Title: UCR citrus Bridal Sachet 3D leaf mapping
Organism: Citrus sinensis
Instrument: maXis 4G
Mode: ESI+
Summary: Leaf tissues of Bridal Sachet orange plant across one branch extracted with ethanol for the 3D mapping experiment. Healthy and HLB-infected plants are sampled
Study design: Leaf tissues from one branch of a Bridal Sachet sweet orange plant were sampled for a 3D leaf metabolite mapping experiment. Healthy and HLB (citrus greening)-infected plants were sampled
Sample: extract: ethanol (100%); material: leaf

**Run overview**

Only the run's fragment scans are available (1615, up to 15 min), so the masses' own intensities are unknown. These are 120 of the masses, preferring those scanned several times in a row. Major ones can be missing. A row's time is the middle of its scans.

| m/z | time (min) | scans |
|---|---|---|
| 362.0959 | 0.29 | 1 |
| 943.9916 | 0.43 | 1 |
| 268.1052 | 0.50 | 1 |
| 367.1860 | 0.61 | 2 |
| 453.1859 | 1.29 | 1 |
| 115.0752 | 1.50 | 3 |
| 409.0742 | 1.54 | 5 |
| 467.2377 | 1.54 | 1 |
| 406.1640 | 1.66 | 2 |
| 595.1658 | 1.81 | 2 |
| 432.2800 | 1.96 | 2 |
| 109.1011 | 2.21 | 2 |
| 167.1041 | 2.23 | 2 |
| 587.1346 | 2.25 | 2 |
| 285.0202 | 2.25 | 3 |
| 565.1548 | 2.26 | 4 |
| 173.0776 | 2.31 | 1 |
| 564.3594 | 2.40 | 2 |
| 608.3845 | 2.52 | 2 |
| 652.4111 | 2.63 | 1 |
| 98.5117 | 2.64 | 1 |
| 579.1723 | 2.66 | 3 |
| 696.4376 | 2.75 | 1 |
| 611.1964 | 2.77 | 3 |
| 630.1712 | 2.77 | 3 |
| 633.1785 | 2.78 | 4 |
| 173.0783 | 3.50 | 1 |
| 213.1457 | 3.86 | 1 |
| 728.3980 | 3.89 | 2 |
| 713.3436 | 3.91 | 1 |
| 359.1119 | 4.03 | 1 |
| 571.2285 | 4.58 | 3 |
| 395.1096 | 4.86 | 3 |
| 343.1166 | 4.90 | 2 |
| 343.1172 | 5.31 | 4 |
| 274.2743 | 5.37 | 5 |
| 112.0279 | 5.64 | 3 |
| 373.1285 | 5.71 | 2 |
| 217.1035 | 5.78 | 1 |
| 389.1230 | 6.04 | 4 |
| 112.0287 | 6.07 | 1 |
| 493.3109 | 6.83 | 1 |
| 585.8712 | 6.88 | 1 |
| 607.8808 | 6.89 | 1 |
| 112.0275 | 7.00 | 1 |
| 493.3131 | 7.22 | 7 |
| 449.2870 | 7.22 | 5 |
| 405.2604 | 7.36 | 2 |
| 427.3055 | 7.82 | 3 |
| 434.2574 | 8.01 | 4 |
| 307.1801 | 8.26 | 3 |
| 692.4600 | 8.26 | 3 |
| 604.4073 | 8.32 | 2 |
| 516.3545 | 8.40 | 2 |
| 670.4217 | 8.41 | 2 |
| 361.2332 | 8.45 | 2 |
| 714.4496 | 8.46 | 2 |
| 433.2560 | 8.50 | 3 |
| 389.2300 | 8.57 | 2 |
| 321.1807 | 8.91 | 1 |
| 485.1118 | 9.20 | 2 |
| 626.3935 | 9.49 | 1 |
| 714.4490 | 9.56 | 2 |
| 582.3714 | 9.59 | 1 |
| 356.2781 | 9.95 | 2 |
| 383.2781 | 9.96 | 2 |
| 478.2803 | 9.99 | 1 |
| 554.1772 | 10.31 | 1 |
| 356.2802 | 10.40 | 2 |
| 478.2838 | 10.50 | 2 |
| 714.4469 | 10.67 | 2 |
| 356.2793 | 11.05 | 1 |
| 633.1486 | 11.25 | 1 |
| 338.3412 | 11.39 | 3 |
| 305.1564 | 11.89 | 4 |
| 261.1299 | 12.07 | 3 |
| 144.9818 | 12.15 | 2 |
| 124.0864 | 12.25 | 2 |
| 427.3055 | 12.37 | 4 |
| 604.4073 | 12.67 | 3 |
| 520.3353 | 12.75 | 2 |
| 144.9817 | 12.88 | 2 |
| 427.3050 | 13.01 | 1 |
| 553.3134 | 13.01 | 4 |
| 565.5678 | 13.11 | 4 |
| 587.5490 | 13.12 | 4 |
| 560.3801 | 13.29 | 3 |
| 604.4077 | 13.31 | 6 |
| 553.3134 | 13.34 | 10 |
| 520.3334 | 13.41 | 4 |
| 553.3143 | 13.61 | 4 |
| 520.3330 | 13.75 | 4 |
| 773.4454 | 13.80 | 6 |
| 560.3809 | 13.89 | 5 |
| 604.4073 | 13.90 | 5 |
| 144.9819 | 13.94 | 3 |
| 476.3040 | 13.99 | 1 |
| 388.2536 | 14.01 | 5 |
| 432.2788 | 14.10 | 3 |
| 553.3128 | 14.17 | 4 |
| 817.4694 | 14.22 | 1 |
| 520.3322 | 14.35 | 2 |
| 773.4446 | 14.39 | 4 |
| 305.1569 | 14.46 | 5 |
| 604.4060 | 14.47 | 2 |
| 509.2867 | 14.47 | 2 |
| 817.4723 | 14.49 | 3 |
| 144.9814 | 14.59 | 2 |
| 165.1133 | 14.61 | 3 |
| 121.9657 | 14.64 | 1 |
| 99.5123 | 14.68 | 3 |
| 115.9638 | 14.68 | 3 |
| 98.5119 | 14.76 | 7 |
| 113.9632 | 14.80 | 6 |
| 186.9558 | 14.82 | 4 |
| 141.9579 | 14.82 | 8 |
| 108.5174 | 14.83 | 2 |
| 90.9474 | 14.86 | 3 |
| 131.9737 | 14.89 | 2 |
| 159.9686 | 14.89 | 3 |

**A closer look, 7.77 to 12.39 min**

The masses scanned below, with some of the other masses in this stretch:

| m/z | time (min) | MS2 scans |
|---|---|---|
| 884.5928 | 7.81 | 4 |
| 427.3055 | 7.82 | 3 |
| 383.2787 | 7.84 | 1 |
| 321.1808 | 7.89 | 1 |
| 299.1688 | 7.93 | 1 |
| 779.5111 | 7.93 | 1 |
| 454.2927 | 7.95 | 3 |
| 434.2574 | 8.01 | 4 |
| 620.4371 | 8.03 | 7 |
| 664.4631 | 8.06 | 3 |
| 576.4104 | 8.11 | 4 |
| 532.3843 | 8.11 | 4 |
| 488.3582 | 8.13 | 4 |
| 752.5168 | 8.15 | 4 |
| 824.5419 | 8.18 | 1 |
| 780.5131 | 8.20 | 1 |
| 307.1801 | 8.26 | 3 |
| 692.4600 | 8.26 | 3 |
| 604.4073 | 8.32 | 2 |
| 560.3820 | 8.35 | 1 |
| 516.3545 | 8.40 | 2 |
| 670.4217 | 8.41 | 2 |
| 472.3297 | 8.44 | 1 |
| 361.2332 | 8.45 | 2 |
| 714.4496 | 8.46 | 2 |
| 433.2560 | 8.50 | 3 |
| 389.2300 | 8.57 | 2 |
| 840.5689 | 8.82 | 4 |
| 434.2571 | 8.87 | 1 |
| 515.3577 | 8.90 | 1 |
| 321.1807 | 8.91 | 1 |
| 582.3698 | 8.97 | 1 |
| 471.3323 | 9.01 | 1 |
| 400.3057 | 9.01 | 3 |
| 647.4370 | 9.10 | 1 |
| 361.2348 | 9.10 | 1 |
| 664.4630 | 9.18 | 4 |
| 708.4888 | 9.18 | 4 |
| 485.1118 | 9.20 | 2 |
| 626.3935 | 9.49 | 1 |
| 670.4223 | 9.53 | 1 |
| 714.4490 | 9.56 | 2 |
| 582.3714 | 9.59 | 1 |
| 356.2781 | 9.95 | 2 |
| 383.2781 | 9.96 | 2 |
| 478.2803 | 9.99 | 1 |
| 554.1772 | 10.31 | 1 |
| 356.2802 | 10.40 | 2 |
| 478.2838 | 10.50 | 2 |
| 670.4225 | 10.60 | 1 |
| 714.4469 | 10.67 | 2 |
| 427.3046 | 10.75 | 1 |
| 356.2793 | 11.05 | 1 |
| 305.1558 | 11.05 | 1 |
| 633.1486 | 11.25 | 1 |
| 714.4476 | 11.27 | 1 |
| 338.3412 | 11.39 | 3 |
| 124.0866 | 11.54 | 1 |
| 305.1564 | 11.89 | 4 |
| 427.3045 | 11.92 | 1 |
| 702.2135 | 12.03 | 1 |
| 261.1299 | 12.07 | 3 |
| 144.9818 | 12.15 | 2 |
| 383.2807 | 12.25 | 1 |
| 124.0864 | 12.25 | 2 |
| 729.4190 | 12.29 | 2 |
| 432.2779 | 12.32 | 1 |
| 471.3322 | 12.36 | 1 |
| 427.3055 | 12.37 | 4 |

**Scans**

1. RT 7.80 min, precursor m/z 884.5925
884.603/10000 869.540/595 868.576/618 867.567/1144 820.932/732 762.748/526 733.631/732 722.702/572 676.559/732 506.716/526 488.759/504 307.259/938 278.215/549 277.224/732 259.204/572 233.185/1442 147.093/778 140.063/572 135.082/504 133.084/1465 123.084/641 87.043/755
Precursor loses NH3 to 867.567. Low-mass fragments fit 87.043 C4H7O2+.

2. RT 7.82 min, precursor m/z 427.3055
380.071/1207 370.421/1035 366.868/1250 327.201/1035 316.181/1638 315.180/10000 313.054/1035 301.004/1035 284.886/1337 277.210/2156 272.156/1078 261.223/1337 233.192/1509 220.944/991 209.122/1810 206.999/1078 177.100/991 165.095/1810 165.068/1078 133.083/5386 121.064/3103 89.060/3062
Ion formula C24H43O6+; adduct and structure open. A better scan would help confirm this. Some main peaks are unassigned, so the spectrum may be mixed.

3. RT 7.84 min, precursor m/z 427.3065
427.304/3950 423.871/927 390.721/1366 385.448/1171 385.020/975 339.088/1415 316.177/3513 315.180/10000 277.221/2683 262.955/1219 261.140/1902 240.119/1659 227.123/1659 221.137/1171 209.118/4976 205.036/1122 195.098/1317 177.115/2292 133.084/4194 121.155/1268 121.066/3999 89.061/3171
Ion formula probably C24H43O6+. This ion alone may not settle the call.

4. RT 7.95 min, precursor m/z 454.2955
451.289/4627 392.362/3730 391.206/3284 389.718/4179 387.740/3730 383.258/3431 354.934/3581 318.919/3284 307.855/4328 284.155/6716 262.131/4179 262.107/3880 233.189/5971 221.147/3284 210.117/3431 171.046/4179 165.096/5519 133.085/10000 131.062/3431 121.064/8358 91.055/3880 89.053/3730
Ion formula probably C28H40NO4+. Some main peaks are unassigned, so the spectrum may be mixed.

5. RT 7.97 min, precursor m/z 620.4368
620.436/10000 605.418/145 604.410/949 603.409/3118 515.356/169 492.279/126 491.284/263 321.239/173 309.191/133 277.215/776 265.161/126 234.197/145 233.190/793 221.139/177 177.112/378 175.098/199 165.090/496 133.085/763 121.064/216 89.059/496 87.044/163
[M+NH4]+ of C32H58O10; best candidate, uncertain: Igepal CA, CC(C)(C)CC(C)(C)c1ccc(OCCOCCOCCOCCOCCOCCOCCOCCOCCO)cc1. (p = 0.58). Class: Benzene and substituted derivatives.
Peak assignments:
87.044 C4H7O2+
89.059 C4H9O2+
121.064 C8H9O+
221.139 C10H21O5+
277.215 C18H29O2+
309.191 C14H29O7+
321.239 C20H33O3+
491.284 C24H43O10+ loss of C8H19N
492.279 C23H42NO10+ loss of C9H20
515.356 C28H51O8+ loss of C4H11NO2
603.409 C32H59O10+ loss of NH3
620.436 C32H62NO10+ precursor
Chance of each structure for C32H58O10 [M+NH4]+:
Igepal CA, CC(C)(C)CC(C)(C)c1ccc(OCCOCCOCCOCCOCCOCCOCCOCCOCCO)cc1 (0.58)
CCCCCCCCc1ccc(OCCOCCOCCOCCOCCOCCOCCOCCOCCO)cc1 (0.13)
something else (0.29)

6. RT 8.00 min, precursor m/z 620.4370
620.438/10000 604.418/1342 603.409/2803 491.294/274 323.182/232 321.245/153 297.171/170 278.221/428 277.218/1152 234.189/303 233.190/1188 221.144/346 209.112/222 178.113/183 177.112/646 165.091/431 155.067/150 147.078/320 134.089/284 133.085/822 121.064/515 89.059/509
[M+NH4]+ of C32H58O10; best candidate, uncertain: Igepal CA, CC(C)(C)CC(C)(C)c1ccc(OCCOCCOCCOCCOCCOCCOCCOCCOCCO)cc1. (p = 0.58). Class: Benzene and substituted derivatives.
Peak assignments:
89.059 C4H9O2+
121.064 C8H9O+
297.171 C16H25O5+
323.182 C18H27O5+
603.409 C32H59O10+ loss of NH3
620.438 C32H62NO10+ precursor
Chance of each structure for C32H58O10 [M+NH4]+:
Igepal CA, CC(C)(C)CC(C)(C)c1ccc(OCCOCCOCCOCCOCCOCCOCCOCCOCCO)cc1 (0.58)
CCCCCCCCc1ccc(OCCOCCOCCOCCOCCOCCOCCOCCOCCO)cc1 (0.13)
something else (0.29)

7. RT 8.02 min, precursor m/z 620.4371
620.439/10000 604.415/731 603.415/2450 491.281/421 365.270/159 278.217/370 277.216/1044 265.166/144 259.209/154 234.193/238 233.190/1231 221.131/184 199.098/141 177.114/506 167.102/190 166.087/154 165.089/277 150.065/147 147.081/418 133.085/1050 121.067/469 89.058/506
Ion formula C32H62NO10+; adduct and structure open. (p = 0.99).
Peak assignments:
89.058 C4H9O2+
147.081 C10H11O+
166.087 C9H12NO2+
221.131 C17H17+
277.216 C18H29O2+
491.281 C24H43O10+ loss of C8H19N
620.439 C32H62NO10+ precursor

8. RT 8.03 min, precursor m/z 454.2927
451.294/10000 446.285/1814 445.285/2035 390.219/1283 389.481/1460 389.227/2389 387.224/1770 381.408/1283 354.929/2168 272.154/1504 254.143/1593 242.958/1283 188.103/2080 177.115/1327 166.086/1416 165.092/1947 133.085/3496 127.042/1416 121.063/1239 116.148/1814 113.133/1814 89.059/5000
Low-mass fragments fit 113.133 C8H17+, 89.059 C4H9O2+. Often a marker: 89.059 (polyethylene glycol unit); isomers are possible.

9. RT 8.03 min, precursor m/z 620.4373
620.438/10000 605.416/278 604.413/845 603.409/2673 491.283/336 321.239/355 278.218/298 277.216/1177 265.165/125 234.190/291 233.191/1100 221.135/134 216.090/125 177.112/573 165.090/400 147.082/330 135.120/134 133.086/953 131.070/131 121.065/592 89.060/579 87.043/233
[M+NH4]+ of C32H58O10; best candidate, uncertain: Igepal CA, CC(C)(C)CC(C)(C)c1ccc(OCCOCCOCCOCCOCCOCCOCCOCCOCCO)cc1. (p = 0.58). Class: Benzene and substituted derivatives.
Peak assignments:
87.043 C4H7O2+
89.060 C4H9O2+
121.065 C8H9O+
131.070 C6H11O3+
265.165 C12H25O6+
277.216 C18H29O2+
321.239 C20H33O3+
491.283 C24H43O10+ loss of C8H19N
603.409 C32H59O10+ loss of NH3
620.438 C32H62NO10+ precursor
Chance of each structure for C32H58O10 [M+NH4]+:
Igepal CA, CC(C)(C)CC(C)(C)c1ccc(OCCOCCOCCOCCOCCOCCOCCOCCOCCO)cc1 (0.58)
CCCCCCCCc1ccc(OCCOCCOCCOCCOCCOCCOCCOCCOCCO)cc1 (0.13)
something else (0.29)

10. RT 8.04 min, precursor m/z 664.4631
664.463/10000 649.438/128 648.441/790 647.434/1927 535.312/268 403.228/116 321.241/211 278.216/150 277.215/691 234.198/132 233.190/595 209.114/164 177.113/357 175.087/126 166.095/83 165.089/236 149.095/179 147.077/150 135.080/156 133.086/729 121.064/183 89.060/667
[M+NH4]+ of C34H62O11; best candidate, uncertain: Oxtoxynol-10, CC(C)(C)CC(C)(C)c1ccc(OCCOCCOCCOCCOCCOCCOCCOCCOCCOCCO)cc1. (p = 0.58). Class: Benzene and substituted derivatives.
Peak assignments:
89.060 C4H9O2+
121.064 C8H9O+
135.080 C9H11O+
149.095 C10H13O+
209.114 C12H17O3+
277.215 C18H29O2+
321.241 C20H33O3+
403.228 C20H35O8+
535.312 C26H47O11+ loss of C8H19N
647.434 C34H63O11+ loss of NH3
664.463 C34H66NO11+ precursor
Chance of each structure for C34H62O11 [M+NH4]+:
Oxtoxynol-10, CC(C)(C)CC(C)(C)c1ccc(OCCOCCOCCOCCOCCOCCOCCOCCOCCOCCO)cc1 (0.58)
CCCCCCCCc1ccc(OCCOCCOCCOCCOCCOCCOCCOCCOCCOCCO)cc1 (0.10)
CCCCCC(C)(C)c1ccc(OCCOCCOCCOCCOCCOCCOCCOCCOCCOCCO)cc1 (0.04)
something else (0.28)

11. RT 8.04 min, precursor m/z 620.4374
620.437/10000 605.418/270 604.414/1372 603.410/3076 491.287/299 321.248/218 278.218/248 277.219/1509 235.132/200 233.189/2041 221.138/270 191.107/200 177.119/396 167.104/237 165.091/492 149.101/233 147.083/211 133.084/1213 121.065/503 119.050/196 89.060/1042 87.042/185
[M+NH4]+ of C32H58O10; best candidate, uncertain: Igepal CA, CC(C)(C)CC(C)(C)c1ccc(OCCOCCOCCOCCOCCOCCOCCOCCOCCO)cc1. (p = 0.57). Class: Benzene and substituted derivatives.
Peak assignments:
89.060 C4H9O2+
121.065 C8H9O+
191.107 C12H15O2+
221.138 C10H21O5+
235.132 C14H19O3+
491.287 C24H43O10+ loss of C8H19N
603.410 C32H59O10+ loss of NH3
620.437 C32H62NO10+ precursor
Chance of each structure for C32H58O10 [M+NH4]+:
Igepal CA, CC(C)(C)CC(C)(C)c1ccc(OCCOCCOCCOCCOCCOCCOCCOCCOCCO)cc1 (0.57)
CCCCCCCCc1ccc(OCCOCCOCCOCCOCCOCCOCCOCCOCCO)cc1 (0.13)
something else (0.30)

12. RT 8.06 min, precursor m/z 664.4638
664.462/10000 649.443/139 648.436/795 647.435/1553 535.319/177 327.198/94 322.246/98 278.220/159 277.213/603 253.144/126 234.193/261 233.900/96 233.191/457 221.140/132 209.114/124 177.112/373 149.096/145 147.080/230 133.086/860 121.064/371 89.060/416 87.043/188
[M+NH4]+ of C34H62O11; best candidate, uncertain: Oxtoxynol-10, CC(C)(C)CC(C)(C)c1ccc(OCCOCCOCCOCCOCCOCCOCCOCCOCCOCCO)cc1. (p = 0.59). Class: Benzene and substituted derivatives.
Peak assignments:
87.043 C4H7O2+
89.060 C4H9O2+
121.064 C8H9O+
147.080 C10H11O+
149.096 C10H13O+
253.144 C14H21O4+
277.213 C18H29O2+
327.198 C14H31O8+
647.435 C34H63O11+ loss of NH3
664.462 C34H66NO11+ precursor
Chance of each structure for C34H62O11 [M+NH4]+:
Oxtoxynol-10, CC(C)(C)CC(C)(C)c1ccc(OCCOCCOCCOCCOCCOCCOCCOCCOCCOCCO)cc1 (0.59)
CCCCCCCCc1ccc(OCCOCCOCCOCCOCCOCCOCCOCCOCCOCCO)cc1 (0.10)
CCCCCC(C)(C)c1ccc(OCCOCCOCCOCCOCCOCCOCCOCCOCCOCCO)cc1 (0.04)
something else (0.27)

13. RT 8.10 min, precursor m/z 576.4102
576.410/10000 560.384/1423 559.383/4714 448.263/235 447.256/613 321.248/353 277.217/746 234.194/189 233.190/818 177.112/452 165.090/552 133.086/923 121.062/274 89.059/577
Likely Anapoe-X-114, CC(C)(C)CC(C)(C)c1ccc(OCCOCCOCCOCCOCCOCCOCCOCCO)cc1 (C30H54O9, [M+NH4]+). (p = 0.74). Class: Benzene and substituted derivatives.
Peak assignments:
89.059 C4H9O2+
277.217 C18H29O2+
447.256 C22H39O9+ loss of C8H19N
559.383 C30H55O9+ loss of NH3
576.410 C30H58NO9+ precursor
Chance of each structure for C30H54O9 [M+NH4]+:
Anapoe-X-114, CC(C)(C)CC(C)(C)c1ccc(OCCOCCOCCOCCOCCOCCOCCOCCO)cc1 (0.74)
CCCCCCCCc1ccc(OCCOCCOCCOCCOCCOCCOCCOCCO)cc1 (0.04)
something else (0.22)

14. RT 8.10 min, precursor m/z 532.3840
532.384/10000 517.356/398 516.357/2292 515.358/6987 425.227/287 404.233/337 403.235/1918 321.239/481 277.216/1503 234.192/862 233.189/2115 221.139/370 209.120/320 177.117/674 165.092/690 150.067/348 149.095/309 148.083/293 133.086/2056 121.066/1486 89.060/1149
Likely CC(C)(C)CC(C)(C)c1ccc(OCCOCCOCCOCCOCCOCCOCCO)cc1 (C28H50O8, [M+NH4]+). (p = 0.75).
Peak assignments:
121.066 C8H9O+
149.095 C10H13O+
277.216 C18H29O2+
403.235 C20H35O8+ loss of C8H19N
515.358 C28H51O8+ loss of NH3
532.384 C28H54NO8+ precursor
Chance of each structure for C28H50O8 [M+NH4]+:
CC(C)(C)CC(C)(C)c1ccc(OCCOCCOCCOCCOCCOCCOCCO)cc1 (0.75)
CCCCCC(C)(C)c1ccc(OCCOCCOCCOCCOCCOCCOCCO)cc1 (0.04)
something else (0.21)

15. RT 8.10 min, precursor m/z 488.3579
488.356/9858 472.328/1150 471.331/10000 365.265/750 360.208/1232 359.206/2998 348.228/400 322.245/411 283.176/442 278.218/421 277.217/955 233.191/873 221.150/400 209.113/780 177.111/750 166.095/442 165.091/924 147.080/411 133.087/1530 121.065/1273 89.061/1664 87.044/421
Likely CC(C)(C)CC(C)(C)c1ccc(OCCOCCOCCOCCOCCOCCO)cc1 (C26H46O7, [M+NH4]+). A better scan would help confirm this. (p = 0.73).
Peak assignments:
87.044 C4H7O2+
121.065 C8H9O+
147.080 C10H11O+
283.176 C12H27O7+
359.206 C18H31O7+ loss of C8H19N
471.331 C26H47O7+ loss of NH3
472.328 C25H46NO7+ loss of CH4
488.356 C26H50NO7+ precursor
Chance of each structure for C26H46O7 [M+NH4]+:
CC(C)(C)CC(C)(C)c1ccc(OCCOCCOCCOCCOCCOCCO)cc1 (0.73)
something else (0.27)

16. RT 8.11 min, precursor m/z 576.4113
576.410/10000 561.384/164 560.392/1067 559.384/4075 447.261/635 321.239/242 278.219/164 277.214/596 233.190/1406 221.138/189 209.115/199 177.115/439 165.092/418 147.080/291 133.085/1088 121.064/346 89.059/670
Likely Anapoe-X-114, CC(C)(C)CC(C)(C)c1ccc(OCCOCCOCCOCCOCCOCCOCCOCCO)cc1 (C30H54O9, [M+NH4]+). (p = 0.74).
Peak assignments:
89.059 C4H9O2+
121.064 C8H9O+
147.080 C10H11O+
209.115 C12H17O3+
221.138 C10H21O5+
277.214 C18H29O2+
447.261 C22H39O9+ loss of C8H19N
559.384 C30H55O9+ loss of NH3
576.410 C30H58NO9+ precursor
Chance of each structure for C30H54O9 [M+NH4]+:
Anapoe-X-114, CC(C)(C)CC(C)(C)c1ccc(OCCOCCOCCOCCOCCOCCOCCOCCO)cc1 (0.74)
CCCCCCCCc1ccc(OCCOCCOCCOCCOCCOCCOCCOCCO)cc1 (0.04)
something else (0.22)

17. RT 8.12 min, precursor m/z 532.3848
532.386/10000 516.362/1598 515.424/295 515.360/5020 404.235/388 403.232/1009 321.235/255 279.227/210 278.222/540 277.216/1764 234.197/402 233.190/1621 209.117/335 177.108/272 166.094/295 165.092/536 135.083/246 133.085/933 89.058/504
Likely CC(C)(C)CC(C)(C)c1ccc(OCCOCCOCCOCCOCCOCCOCCO)cc1 (C28H50O8, [M+NH4]+). (p = 0.74).
Peak assignments:
209.117 C12H17O3+
277.216 C18H29O2+
403.232 C20H35O8+ loss of C8H19N
515.360 C28H51O8+ loss of NH3
532.386 C28H54NO8+ precursor
Chance of each structure for C28H50O8 [M+NH4]+:
CC(C)(C)CC(C)(C)c1ccc(OCCOCCOCCOCCOCCOCCOCCO)cc1 (0.74)
CCCCCC(C)(C)c1ccc(OCCOCCOCCOCCOCCOCCOCCO)cc1 (0.04)
something else (0.22)

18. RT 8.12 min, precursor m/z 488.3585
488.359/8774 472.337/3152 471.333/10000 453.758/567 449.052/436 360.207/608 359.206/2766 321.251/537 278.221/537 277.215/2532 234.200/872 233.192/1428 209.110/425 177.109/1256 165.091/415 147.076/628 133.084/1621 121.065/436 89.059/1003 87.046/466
Likely CC(C)(C)CC(C)(C)c1ccc(OCCOCCOCCOCCOCCOCCO)cc1 (C26H46O7, [M+NH4]+). (p = 0.73). Class: Benzene and substituted derivatives. A better scan would help confirm this.
Peak assignments:
121.065 C8H9O+
359.206 C18H31O7+ loss of C8H19N
471.333 C26H47O7+ loss of NH3
488.359 C26H50NO7+ precursor
Chance of each structure for C26H46O7 [M+NH4]+:
CC(C)(C)CC(C)(C)c1ccc(OCCOCCOCCOCCOCCOCCO)cc1 (0.73)
something else (0.27)

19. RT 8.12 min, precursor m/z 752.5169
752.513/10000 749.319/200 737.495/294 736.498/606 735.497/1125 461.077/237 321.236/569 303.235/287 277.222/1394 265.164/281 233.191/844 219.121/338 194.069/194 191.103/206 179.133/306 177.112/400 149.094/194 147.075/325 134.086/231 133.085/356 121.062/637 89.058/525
Ion formula probably C38H74NO13+. A better scan would help confirm this.

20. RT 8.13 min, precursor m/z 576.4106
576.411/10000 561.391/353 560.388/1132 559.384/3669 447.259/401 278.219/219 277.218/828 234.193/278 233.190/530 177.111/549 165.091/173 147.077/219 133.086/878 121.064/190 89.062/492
Likely Anapoe-X-114, CC(C)(C)CC(C)(C)c1ccc(OCCOCCOCCOCCOCCOCCOCCOCCO)cc1 (C30H54O9, [M+NH4]+). (p = 0.74). Class: Benzene and substituted derivatives.
Peak assignments:
121.064 C8H9O+
277.218 C18H29O2+
447.259 C22H39O9+ loss of C8H19N
559.384 C30H55O9+ loss of NH3
576.411 C30H58NO9+ precursor
Chance of each structure for C30H54O9 [M+NH4]+:
Anapoe-X-114, CC(C)(C)CC(C)(C)c1ccc(OCCOCCOCCOCCOCCOCCOCCOCCO)cc1 (0.74)
CCCCCCCCc1ccc(OCCOCCOCCOCCOCCOCCOCCOCCO)cc1 (0.04)
something else (0.22)

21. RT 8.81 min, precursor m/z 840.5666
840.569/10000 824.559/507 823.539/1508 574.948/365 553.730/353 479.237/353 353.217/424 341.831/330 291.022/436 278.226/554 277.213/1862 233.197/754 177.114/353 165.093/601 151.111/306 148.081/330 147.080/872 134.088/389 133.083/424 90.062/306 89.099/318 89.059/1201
Precursor loses NH3 to 823.539. Low-mass fragments fit 89.059 C4H9O2+. Often a marker: 89.059 (polyethylene glycol unit); isomers are possible.

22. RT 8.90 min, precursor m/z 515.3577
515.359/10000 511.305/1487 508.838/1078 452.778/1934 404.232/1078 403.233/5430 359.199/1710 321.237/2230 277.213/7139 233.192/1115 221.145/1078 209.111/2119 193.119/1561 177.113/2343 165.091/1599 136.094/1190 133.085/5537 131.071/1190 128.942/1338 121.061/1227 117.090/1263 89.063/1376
Ion formula probably C28H51O8+.

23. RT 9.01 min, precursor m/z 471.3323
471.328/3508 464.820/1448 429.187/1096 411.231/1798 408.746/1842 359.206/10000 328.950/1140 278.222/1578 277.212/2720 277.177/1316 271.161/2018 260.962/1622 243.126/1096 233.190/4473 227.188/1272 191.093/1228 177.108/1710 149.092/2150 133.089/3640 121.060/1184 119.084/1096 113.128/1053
Ion formula probably C26H47O7+. A better scan would help confirm this. Some main peaks are unassigned, so the spectrum may be mixed.

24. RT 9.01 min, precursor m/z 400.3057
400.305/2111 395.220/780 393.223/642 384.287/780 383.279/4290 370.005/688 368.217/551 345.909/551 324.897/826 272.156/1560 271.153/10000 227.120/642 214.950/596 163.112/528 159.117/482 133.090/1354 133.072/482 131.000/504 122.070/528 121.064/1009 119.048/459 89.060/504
Ion formula probably C22H42NO5+. (p = 0.87).
Peak assignments:
119.048 C8H7O+
121.064 C8H9O+
159.117 C12H15+
163.112 C11H15O+
271.153 C14H23O5+ loss of C8H19N
383.279 C22H39O5+ loss of NH3

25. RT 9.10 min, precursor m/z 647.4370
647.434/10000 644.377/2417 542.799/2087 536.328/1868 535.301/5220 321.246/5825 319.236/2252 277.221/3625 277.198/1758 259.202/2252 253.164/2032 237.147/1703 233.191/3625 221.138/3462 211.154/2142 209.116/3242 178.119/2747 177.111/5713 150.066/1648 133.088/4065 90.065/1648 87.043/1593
Ion formula probably C34H63O11+. A better scan would help confirm this. Some main peaks are unassigned, so the spectrum may be mixed.

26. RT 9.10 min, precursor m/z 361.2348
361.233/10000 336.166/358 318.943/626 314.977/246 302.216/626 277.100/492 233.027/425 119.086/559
Ion formula probably C22H33O4+. A better scan would help confirm this.

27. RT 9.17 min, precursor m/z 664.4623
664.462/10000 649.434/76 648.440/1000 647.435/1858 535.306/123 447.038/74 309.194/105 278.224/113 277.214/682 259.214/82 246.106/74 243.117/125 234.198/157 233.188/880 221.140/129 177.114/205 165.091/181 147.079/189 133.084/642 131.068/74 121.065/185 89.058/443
[M+NH4]+ of C34H62O11; best candidate, uncertain: Oxtoxynol-10, CC(C)(C)CC(C)(C)c1ccc(OCCOCCOCCOCCOCCOCCOCCOCCOCCOCCO)cc1. (p = 0.58). Class: Benzene and substituted derivatives.
Peak assignments:
89.058 C4H9O2+
121.065 C8H9O+
147.079 C10H11O+
243.117 C19H15+
277.214 C18H29O2+
535.306 C26H47O11+ loss of C8H19N
647.435 C34H63O11+ loss of NH3
664.462 C34H66NO11+ precursor
Chance of each structure for C34H62O11 [M+NH4]+:
Oxtoxynol-10, CC(C)(C)CC(C)(C)c1ccc(OCCOCCOCCOCCOCCOCCOCCOCCOCCOCCO)cc1 (0.58)
CCCCCCCCc1ccc(OCCOCCOCCOCCOCCOCCOCCOCCOCCOCCO)cc1 (0.10)
CCCCCC(C)(C)c1ccc(OCCOCCOCCOCCOCCOCCOCCOCCOCCOCCO)cc1 (0.04)
something else (0.28)

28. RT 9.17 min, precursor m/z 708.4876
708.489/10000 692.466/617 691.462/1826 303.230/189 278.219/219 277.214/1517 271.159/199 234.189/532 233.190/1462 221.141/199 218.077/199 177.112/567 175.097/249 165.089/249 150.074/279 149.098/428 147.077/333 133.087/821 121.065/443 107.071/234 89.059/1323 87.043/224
Likely formula C36H66O12 ([M+NH4]+, ion C36H70NO12+). A better scan would help confirm this. (p = 0.89).
Peak assignments:
87.043 C4H7O2+
89.059 C4H9O2+
107.071 C4H11O3+
121.065 C8H9O+
150.074 C5H12NO4+
175.097 C8H15O4+
277.214 C18H29O2+
303.230 C20H31O2+
691.462 C36H67O12+ loss of NH3
708.489 C36H70NO12+ precursor
Chance of each structure for C36H66O12 [M+NH4]+:
Octoxynol-11, CC(C)(C)CC(C)(C)c1ccc(OCCOCCOCCOCCOCCOCCOCCOCCOCCOCCOCCO)cc1 (0.25)
CCCCCCCCc1ccc(OCCOCCOCCOCCOCCOCCOCCOCCOCCOCCOCCO)cc1 (0.24)
something else (0.51)

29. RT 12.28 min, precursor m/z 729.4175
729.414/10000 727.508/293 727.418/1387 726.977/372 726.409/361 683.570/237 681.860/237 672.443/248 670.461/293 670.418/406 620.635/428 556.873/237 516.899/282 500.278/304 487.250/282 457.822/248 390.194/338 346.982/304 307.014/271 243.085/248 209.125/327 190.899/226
Ion formula probably C36H66KO12+. This ion alone may not settle the call.

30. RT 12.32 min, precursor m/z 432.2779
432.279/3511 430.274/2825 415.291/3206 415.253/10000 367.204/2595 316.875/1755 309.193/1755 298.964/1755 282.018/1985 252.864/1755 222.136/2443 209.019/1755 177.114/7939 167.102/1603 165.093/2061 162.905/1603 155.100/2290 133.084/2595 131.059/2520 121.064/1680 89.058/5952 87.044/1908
Ion formula probably C18H42NO10+. This spectrum alone may not be enough to confirm it.

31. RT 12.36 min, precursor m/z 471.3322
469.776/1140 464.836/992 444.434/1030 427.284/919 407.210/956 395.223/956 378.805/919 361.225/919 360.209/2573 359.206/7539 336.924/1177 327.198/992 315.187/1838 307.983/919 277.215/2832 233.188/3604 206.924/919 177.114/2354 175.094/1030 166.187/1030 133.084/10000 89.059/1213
Ion formula probably C26H47O7+.

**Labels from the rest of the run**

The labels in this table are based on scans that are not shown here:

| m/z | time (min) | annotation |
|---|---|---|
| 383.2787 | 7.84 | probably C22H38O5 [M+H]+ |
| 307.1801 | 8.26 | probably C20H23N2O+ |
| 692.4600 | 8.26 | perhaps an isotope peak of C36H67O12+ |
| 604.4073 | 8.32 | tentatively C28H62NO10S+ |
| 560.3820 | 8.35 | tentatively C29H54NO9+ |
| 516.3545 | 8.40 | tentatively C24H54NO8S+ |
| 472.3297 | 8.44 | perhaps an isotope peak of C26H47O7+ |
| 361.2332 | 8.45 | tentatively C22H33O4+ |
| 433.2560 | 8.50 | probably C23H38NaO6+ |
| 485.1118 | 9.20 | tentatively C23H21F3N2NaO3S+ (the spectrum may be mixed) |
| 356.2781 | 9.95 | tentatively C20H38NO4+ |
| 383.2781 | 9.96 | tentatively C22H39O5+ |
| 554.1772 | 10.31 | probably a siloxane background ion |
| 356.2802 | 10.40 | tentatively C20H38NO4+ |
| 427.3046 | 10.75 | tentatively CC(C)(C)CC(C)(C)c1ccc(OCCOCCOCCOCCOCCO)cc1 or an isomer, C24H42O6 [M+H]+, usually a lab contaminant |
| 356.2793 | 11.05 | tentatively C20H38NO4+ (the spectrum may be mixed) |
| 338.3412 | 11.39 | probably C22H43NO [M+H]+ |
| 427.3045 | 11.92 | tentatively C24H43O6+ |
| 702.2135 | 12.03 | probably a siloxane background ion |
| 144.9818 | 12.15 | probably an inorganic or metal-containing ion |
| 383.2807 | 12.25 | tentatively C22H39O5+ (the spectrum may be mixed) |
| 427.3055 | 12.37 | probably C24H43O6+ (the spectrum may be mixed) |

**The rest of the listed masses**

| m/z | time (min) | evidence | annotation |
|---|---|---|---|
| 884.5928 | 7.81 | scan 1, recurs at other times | unknown (perhaps background, or a peak's tail) |
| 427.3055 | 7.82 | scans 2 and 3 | probably C24H43O6+ (the spectrum may be mixed) |
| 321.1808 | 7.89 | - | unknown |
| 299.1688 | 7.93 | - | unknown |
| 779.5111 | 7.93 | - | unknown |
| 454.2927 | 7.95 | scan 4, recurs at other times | tentatively C28H40NO4+ (the spectrum may be mixed) (perhaps background, or a peak's tail) |
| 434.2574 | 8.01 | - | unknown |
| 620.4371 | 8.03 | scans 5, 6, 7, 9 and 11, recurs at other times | tentatively Igepal CA, C32H58O10 [M+NH4]+, usually a lab contaminant (perhaps background, or a peak's tail) |
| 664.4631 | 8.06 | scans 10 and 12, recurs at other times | tentatively Oxtoxynol-10, C34H62O11 [M+NH4]+, usually a lab contaminant (perhaps background, or a peak's tail) |
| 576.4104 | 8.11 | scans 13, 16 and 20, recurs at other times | likely Anapoe-X-114, C30H54O9 [M+NH4]+, usually a lab contaminant (perhaps background, or a peak's tail) |
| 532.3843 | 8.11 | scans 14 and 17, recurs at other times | likely CC(C)(C)CC(C)(C)c1ccc(OCCOCCOCCOCCOCCOCCOCCO)cc1, C28H50O8 [M+NH4]+, usually a lab contaminant (perhaps background, or a peak's tail) |
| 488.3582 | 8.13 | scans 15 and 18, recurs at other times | likely CC(C)(C)CC(C)(C)c1ccc(OCCOCCOCCOCCOCCOCCO)cc1, C26H46O7 [M+NH4]+, usually a lab contaminant (perhaps background, or a peak's tail) |
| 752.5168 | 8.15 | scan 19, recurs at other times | tentatively C38H74NO13+ (perhaps background, or a peak's tail) |
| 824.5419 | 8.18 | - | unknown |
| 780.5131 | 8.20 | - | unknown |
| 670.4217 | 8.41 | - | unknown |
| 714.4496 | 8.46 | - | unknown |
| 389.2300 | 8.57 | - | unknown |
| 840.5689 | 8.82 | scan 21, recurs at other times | unknown (perhaps background, or a peak's tail) |
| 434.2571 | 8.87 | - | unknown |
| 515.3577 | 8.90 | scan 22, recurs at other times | tentatively C28H51O8+ (perhaps background, or a peak's tail) |
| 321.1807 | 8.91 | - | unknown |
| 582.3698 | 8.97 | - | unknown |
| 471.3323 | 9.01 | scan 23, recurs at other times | tentatively C26H47O7+ (the spectrum may be mixed) (perhaps background, or a peak's tail) |
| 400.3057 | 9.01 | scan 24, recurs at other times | tentatively C22H42NO5+ (perhaps background, or a peak's tail) |
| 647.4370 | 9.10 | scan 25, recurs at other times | tentatively C34H63O11+ (the spectrum may be mixed) (perhaps background, or a peak's tail) |
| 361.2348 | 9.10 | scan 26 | tentatively C22H33O4+ |
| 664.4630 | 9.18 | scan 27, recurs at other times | tentatively Oxtoxynol-10, C34H62O11 [M+NH4]+, usually a lab contaminant (perhaps background, or a peak's tail) |
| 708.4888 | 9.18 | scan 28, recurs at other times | probably C36H66O12 [M+NH4]+ (perhaps background, or a peak's tail) |
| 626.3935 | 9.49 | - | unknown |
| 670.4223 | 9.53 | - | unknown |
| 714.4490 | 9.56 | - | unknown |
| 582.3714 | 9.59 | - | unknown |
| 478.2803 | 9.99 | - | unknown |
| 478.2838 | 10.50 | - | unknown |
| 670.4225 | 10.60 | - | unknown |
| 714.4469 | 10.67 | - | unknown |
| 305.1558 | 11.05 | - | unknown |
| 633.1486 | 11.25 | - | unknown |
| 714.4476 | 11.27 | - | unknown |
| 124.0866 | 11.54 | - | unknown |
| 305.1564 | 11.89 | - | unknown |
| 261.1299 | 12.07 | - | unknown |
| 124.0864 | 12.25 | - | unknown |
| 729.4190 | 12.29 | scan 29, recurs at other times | tentatively C36H66KO12+ (perhaps background, or a peak's tail) |
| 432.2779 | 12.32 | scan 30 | tentatively C18H42NO10+ |
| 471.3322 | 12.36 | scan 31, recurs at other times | tentatively C26H47O7+ (perhaps background, or a peak's tail) |